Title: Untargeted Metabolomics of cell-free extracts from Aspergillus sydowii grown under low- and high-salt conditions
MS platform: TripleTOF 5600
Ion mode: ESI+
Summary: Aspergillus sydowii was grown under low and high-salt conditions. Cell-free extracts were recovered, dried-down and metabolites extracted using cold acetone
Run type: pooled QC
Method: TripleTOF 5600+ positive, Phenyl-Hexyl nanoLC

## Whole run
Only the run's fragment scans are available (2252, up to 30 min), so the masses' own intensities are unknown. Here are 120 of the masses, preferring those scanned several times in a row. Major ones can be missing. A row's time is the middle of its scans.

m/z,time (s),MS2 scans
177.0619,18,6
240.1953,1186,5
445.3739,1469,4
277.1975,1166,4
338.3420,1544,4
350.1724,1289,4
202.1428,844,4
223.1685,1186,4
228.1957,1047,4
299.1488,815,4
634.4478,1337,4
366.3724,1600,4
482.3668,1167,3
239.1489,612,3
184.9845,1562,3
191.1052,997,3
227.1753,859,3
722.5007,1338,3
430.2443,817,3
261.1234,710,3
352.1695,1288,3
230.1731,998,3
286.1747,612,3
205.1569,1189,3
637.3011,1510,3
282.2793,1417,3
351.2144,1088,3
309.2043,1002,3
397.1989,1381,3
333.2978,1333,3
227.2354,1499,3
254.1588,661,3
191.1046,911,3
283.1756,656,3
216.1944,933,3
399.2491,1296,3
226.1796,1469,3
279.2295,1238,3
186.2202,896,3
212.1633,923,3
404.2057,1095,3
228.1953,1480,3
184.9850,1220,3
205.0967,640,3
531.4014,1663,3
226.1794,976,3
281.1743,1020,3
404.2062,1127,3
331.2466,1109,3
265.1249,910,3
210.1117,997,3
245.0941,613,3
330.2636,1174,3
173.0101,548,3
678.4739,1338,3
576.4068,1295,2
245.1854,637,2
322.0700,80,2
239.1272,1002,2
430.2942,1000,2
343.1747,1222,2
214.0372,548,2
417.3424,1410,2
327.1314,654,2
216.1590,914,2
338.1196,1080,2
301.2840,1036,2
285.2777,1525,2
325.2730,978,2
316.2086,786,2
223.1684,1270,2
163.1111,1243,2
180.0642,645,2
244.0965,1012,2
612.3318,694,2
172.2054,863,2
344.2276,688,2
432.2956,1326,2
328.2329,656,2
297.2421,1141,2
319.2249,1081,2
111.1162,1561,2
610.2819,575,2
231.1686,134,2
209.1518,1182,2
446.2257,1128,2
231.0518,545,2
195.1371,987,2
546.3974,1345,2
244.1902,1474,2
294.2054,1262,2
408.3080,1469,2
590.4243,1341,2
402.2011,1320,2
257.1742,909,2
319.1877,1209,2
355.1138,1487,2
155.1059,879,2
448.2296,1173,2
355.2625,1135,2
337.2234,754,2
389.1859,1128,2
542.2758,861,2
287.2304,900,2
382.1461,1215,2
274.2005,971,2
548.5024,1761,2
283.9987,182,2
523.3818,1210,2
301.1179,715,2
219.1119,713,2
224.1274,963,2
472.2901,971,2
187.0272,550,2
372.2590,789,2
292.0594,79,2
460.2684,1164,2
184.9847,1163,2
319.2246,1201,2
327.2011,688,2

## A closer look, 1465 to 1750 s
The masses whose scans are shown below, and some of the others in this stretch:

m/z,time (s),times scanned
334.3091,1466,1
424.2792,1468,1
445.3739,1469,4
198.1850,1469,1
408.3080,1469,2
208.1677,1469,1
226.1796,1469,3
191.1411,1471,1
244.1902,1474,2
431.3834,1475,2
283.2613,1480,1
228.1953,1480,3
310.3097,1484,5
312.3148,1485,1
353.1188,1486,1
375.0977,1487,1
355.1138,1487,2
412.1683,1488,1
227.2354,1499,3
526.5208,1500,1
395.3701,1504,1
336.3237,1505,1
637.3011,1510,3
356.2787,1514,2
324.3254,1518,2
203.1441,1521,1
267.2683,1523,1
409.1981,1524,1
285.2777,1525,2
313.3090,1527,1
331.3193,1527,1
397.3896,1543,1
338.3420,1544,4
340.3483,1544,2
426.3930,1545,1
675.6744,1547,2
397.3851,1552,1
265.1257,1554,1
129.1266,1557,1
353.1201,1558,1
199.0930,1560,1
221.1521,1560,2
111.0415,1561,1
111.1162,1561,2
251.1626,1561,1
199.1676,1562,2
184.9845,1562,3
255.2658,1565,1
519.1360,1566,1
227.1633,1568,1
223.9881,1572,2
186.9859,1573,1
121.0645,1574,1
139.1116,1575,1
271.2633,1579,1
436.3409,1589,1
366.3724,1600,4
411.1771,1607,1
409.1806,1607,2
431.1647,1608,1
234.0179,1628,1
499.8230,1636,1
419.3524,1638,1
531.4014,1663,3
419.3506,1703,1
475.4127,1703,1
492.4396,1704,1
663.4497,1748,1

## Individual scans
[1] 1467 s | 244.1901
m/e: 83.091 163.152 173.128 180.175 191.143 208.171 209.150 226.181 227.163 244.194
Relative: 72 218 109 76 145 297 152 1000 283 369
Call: C13H26NO3+; most likely C13H25NO3 as [M+H]+. No structure assigned.
Fragment ions:
  m/z 180.175 C12H22N+ (CH2O2 + H2O lost)
  m/z 191.143 C13H19O+ (2 H2O + NH3 lost)
  m/z 208.171 C13H22NO+ (2 H2O lost)
  m/z 226.181 C13H24NO2+ (H2O lost)
  m/z 227.163 C13H23O3+ (NH3 lost)
  m/z 244.194 C13H26NO3+ precursor

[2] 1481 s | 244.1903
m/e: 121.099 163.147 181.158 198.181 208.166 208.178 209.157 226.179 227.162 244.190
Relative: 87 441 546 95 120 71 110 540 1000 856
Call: Composition C13H26NO3+; not identified further. This ion alone may not settle the call.

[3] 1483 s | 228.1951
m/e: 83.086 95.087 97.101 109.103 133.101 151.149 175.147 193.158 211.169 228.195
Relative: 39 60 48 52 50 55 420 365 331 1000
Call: Composition C13H26NO2+; not identified further.
Fragment ions:
  m/z 83.086 C6H11+
  m/z 95.087 C7H11+
  m/z 97.101 C7H13+
  m/z 133.101 C10H13+
  m/z 151.149 C11H19+ (C2H7NO2 lost)
  m/z 175.147 C13H19+ (2 H2O + NH3 lost)
  m/z 193.158 C13H21O+ (H2O + NH3 lost)
  m/z 211.169 C13H23O2+ (NH3 lost)
  m/z 228.195 C13H26NO2+ precursor

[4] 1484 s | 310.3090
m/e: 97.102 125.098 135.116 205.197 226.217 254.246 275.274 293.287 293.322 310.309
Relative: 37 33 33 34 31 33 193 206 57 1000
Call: Composition C20H40NO+; not identified further.

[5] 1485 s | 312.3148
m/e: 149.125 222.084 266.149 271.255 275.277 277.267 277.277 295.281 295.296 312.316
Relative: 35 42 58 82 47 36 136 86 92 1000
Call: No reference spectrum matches. No confident formula. Losses from the precursor: H2O + NH3 to 277.277.

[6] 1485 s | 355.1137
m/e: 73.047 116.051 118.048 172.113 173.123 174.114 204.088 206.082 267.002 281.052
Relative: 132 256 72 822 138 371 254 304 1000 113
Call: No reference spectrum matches. Ranked ion formulas (unconfirmed): C16H23N2O3S2+ 0.13.

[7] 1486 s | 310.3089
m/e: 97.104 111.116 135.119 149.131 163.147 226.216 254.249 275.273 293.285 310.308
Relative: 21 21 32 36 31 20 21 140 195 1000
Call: A weak lead: FA 20:1 amide, C20H39NO, [M+H]+.
Fragment ions:
  m/z 111.116 C8H15+
  m/z 149.131 C11H17+
  m/z 226.216 C14H28NO+ (C6H12 lost)
  m/z 254.249 C16H32NO+ (C4H8 lost)
  m/z 275.273 C20H35+ (H2O + NH3 lost)
  m/z 293.285 C20H37O+ (NH3 lost)
  m/z 310.308 C20H40NO+ precursor

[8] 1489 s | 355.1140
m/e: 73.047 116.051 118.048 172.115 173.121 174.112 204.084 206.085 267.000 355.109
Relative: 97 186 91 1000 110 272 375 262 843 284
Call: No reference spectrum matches. Ranked ion formulas (unconfirmed): C16H23N2O3S2+ 0.12.

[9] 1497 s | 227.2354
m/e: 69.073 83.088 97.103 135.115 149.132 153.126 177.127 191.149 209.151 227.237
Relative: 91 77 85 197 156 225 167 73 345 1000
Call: Ion formula probably C15H31O+. A better scan would help confirm this.

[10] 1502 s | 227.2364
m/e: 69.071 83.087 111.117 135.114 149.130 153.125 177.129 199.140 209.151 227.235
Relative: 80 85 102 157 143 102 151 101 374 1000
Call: Ion formula probably C15H31O+.

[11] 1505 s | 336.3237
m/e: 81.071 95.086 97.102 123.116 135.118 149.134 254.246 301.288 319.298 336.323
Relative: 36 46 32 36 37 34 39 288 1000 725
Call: Composition C22H42NO+; not identified further.
Fragment ions:
  m/z 95.086 C7H11+
  m/z 301.288 C22H37+ (H2O + NH3 lost)
  m/z 319.298 C22H39O+ (NH3 lost)
  m/z 336.323 C22H42NO+ precursor

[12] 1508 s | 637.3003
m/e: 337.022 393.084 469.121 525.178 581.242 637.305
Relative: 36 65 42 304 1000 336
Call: Ion formula probably C33H51O8P2+. This ion alone may not settle the call.
Fragment ions:
  m/z 393.084 C15H23O8P2+
  m/z 469.121 C21H27O8P2+
  m/z 525.178 C25H35O8P2+
  m/z 581.242 C29H43O8P2+ (C4H8 lost)
  m/z 637.305 C33H51O8P2+ precursor

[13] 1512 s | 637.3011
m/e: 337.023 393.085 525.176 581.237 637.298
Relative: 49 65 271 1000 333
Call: Ion formula probably C33H51O8P2+. This ion alone may not settle the call. Some main peaks are unassigned, so the spectrum may be mixed.

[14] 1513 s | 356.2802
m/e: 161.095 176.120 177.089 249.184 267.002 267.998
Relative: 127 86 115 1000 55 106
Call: Ion formula probably C20H38NO4+. A better scan would help confirm this. Some main peaks are unassigned, so the spectrum may be mixed.

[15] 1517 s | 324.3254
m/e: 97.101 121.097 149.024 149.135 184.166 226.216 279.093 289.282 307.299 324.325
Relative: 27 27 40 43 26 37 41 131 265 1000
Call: Ion formula probably C21H42NO+.
Fragment ions:
  m/z 97.101 C7H13+
  m/z 226.216 C14H28NO+ (C7H14 lost)
  m/z 307.299 C21H39O+ (NH3 lost)
  m/z 324.325 C21H42NO+ precursor

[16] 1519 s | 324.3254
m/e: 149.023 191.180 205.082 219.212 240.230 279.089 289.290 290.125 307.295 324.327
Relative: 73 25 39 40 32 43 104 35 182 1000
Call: Ion formula probably C21H42NO+.

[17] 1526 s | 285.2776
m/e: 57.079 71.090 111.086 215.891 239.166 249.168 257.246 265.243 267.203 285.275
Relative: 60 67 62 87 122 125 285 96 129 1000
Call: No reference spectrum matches. No confident formula. Losses from the precursor: C2H4 to 257.246.

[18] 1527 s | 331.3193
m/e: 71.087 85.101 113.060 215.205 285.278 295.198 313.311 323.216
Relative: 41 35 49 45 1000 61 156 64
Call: Ion formula probably C20H43O3+. This ion alone may not settle the call.
Fragment ions:
  m/z 71.087 C5H11+
  m/z 285.278 C18H37O2+ (C2H6O lost)
  m/z 313.311 C20H41O2+ (H2O lost)

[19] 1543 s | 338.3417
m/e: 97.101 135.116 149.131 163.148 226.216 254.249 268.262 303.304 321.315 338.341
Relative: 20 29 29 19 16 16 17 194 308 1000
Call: FA 22:1 amide, C22H43NO, [M+H]+ (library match). The chain is known only by its carbons and double bonds.
Fragment ions:
  m/z 97.101 C7H13+
  m/z 135.116 C10H15+
  m/z 163.148 C12H19+
  m/z 226.216 C14H28NO+
  m/z 254.249 C16H32NO+ (C6H12 lost)
  m/z 268.262 C17H34NO+ (C5H10 lost)
  m/z 303.304 C22H39+ (H2O + NH3 lost)
  m/z 321.315 C22H41O+ (NH3 lost)
  m/z 338.341 C22H44NO+ precursor

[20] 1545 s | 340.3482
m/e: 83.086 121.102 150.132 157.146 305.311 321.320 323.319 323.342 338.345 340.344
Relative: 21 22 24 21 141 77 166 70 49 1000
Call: Composition C22H44NO+; not identified further. What was isolated is the M+2 isotope of that ion.

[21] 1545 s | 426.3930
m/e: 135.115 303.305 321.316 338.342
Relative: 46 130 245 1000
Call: Composition C26H52NO3+; not identified further.
Fragment ions:
  m/z 321.316 C22H41O+
  m/z 338.342 C22H44NO+ (C4H8O2 lost)

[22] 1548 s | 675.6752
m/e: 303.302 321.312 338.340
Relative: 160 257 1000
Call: Elutes with scan 19, and together they fit one molecule, C22H43NO, as [M+H]+ there and [2M+H]+ here. The ion is then C44H87N2O2+.
Fragment ions:
  m/z 321.312 C22H41O+
  m/z 338.340 C22H44NO+

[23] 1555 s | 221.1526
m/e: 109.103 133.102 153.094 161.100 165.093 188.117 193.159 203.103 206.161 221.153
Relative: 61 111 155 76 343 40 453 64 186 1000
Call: Ion formula probably C14H21O2+. A better scan would help confirm this.

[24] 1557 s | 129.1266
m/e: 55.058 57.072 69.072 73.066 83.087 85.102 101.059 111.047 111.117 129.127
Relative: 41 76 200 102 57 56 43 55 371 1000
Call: Ion formula probably C8H17O+.
Fragment ions:
  m/z 73.066 C4H9O+ (C4H8 lost)
  m/z 85.102 C6H13+ (C2H4O lost)
  m/z 111.117 C8H15+ (H2O lost)
  m/z 129.127 C8H17O+ precursor

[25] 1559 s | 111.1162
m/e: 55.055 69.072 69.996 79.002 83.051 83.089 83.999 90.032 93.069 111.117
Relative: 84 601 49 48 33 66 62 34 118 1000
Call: Ion formula probably C8H15+. May be an in-source fragment.

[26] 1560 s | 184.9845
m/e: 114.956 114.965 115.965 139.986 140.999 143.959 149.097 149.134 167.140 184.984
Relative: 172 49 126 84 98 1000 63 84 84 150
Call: Likely inorganic or metal-containing ion.

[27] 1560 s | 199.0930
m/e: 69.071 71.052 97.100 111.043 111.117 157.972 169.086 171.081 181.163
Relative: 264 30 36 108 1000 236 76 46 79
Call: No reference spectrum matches. No confident formula. Small ions: 69.071 C5H9+.

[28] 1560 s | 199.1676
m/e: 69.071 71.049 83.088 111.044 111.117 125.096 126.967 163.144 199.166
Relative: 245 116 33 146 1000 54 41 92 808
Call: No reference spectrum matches. Ranked ion formulas (unconfirmed): C12H23O2+ 0.62. Assuming C12H23O2+: peaks explained: 125.096 C8H13O+, 111.117 C8H15+, 71.049 C4H7O+.

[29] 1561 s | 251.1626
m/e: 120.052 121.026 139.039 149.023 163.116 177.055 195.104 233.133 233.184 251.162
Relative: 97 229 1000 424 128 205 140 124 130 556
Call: C15H23O3+; most likely C15H22O3 as [M+H]+. No structure assigned.

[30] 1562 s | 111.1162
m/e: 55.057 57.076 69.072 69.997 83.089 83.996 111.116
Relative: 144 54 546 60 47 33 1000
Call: Ion formula probably C8H15+. May be an in-source fragment.

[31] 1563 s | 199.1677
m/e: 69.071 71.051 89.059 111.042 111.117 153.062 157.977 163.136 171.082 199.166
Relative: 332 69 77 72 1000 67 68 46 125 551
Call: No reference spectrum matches. No confident formula. Small ions: 111.117 C8H15+, 89.059 C4H9O2+.

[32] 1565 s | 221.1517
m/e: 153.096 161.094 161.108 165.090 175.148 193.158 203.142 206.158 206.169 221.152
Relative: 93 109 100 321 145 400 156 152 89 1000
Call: Composition C14H21O2+; not identified further.
Fragment ions:
  m/z 165.090 C10H13O2+ (C4H8 lost)
  m/z 175.148 C13H19+ (CH2O2 lost)
  m/z 193.158 C13H21O+ (CO lost)
  m/z 203.142 C14H19O+ (H2O lost)
  m/z 221.152 C14H21O2+ precursor

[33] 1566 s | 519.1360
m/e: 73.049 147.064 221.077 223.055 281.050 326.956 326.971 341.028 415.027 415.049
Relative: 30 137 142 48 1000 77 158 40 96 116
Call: Likely siloxane background ion.

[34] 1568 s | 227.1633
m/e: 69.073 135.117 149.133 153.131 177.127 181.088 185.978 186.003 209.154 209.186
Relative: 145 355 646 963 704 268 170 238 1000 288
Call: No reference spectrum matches. No confident formula. Losses from the precursor: H2O to 209.154. Small ions: 149.133 C11H17+, 135.117 C10H15+.

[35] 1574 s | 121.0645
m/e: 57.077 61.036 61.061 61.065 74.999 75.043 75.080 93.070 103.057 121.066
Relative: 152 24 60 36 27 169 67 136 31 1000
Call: Ion formula probably C8H9O+.

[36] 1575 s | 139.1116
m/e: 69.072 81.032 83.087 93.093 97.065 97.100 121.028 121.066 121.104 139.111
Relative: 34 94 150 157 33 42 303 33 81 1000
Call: Composition C9H15O+; not identified further.

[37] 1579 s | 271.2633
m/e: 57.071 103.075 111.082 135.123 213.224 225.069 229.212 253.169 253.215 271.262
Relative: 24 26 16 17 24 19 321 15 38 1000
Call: Ion formula probably C17H35O2+.

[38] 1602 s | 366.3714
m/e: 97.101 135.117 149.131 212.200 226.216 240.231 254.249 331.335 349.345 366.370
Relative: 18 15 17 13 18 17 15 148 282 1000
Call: Composition C24H48NO+; not identified further.
Fragment ions:
  m/z 97.101 C7H13+
  m/z 135.117 C10H15+
  m/z 212.200 C13H26NO+
  m/z 226.216 C14H28NO+
  m/z 240.231 C15H30NO+
  m/z 254.249 C16H32NO+
  m/z 331.335 C24H43+ (H2O + NH3 lost)
  m/z 349.345 C24H45O+ (NH3 lost)
  m/z 366.370 C24H48NO+ precursor

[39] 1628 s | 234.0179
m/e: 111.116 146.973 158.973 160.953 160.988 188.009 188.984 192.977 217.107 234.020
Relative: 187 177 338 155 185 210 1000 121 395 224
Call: Likely inorganic or metal-containing ion.

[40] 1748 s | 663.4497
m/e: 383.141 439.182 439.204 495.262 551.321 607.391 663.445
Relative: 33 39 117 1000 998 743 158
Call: [M+H]+ of Tris(2,4-di-tert-butylphenyl)phosphate (C42H63O4P); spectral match. c1(OP(=O)(Oc2ccc(C(C)(C)C)cc2C(C)(C)C)Oc2ccc(C(C)(C)C)cc2C(C)(C)C)ccc(C(C)(C)C)cc1C(C)(C)C.
Fragment ions:
  m/z 383.141 C22H24O4P+
  m/z 439.204 C26H32O4P+
  m/z 495.262 C30H40O4P+
  m/z 607.391 C38H56O4P+ (C4H8 lost)

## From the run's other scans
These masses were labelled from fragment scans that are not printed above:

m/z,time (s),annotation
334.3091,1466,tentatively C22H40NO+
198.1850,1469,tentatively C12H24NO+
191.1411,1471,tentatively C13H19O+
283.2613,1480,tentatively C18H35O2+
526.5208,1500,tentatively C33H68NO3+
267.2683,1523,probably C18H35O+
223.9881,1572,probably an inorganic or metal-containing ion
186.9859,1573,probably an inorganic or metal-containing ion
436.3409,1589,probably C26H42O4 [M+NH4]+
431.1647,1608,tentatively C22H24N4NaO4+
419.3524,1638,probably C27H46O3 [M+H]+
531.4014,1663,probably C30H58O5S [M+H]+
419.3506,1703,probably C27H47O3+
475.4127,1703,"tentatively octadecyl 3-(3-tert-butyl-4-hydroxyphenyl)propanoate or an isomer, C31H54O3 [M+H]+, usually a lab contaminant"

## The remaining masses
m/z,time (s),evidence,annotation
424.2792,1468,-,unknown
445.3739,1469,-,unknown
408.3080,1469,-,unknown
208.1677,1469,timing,probably [M+H-2H2O]+ of the molecule that gives 244.1902 (C13H25NO3)
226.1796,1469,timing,probably [M+H-H2O]+ of the molecule that gives 244.1902 (C13H25NO3)
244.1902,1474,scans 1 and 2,probably C13H25NO3 [M+H]+
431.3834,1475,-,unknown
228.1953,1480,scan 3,C13H26NO2+
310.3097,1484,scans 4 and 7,"tentatively FA 20:1 amide, C20H39NO [M+H]+, usually a lab contaminant"
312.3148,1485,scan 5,unknown
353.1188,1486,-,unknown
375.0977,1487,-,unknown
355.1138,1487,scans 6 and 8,unknown
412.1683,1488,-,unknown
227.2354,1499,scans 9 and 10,tentatively C15H31O+
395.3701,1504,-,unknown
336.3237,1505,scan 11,C22H42NO+
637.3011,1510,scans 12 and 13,tentatively C33H51O8P2+
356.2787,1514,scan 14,tentatively C20H38NO4+ (the spectrum may be mixed)
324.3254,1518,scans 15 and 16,tentatively C21H42NO+
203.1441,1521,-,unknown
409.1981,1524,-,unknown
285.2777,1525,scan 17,unknown
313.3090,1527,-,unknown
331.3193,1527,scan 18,tentatively C20H43O3+
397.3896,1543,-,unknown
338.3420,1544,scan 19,"putatively FA 22:1 amide, C22H43NO [M+H]+, usually a lab contaminant"
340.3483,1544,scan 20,perhaps an isotope peak of C22H44NO+
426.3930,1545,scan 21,C26H52NO3+
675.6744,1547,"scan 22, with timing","probably [2M+H]+ of the molecule that gives 338.3420 (putatively FA 22:1 amide), usually a lab contaminant"
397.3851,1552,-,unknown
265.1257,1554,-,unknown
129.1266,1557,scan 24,tentatively C8H17O+
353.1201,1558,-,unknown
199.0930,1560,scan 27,unknown
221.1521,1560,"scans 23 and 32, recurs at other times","tentatively C14H21O2+ (perhaps background, or a peak's tail)"
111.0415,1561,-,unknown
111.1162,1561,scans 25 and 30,tentatively C8H15+
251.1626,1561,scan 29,probably C15H22O3 [M+H]+
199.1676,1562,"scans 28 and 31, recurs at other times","unknown (perhaps background, or a peak's tail)"
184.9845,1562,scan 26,probably an inorganic or metal-containing ion
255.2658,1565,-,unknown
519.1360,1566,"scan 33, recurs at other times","probably a siloxane background ion (perhaps background, or a peak's tail)"
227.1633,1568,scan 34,unknown
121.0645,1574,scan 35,tentatively C8H9O+
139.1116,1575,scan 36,probably C9H15O+
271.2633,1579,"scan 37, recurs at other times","tentatively C17H35O2+ (perhaps background, or a peak's tail)"
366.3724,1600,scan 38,C24H48NO+
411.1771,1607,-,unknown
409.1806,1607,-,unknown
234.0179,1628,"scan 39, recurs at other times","probably an inorganic or metal-containing ion (perhaps background, or a peak's tail)"
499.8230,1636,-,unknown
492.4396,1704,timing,"probably [M+NH4]+ of the molecule that gives 475.4127 (C31H54O3), usually a lab contaminant"
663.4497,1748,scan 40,"putatively Tris(2,4-di-tert-butylphenyl)phosphate, C42H63O4P [M+H]+, usually a lab contaminant"

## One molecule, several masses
- At 1474 s, 3 masses probably come from one molecule, C13H25NO3: 244.1902 [M+H]+, 226.1796 [M+H-H2O]+ and 208.1677 [M+H-2H2O]+.
- At 1544 s, 2 masses probably come from one molecule, putatively FA 22:1 amide (C22H43NO), usually a lab contaminant: 338.3420 [M+H]+ and 675.6744 [2M+H]+.
- At 1703 s, 2 masses probably come from one molecule, tentatively octadecyl 3-(3-tert-butyl-4-hydroxyphenyl)propanoate or an isomer (C31H54O3), usually a lab contaminant: 475.4127 [M+H]+ and 492.4396 [M+NH4]+.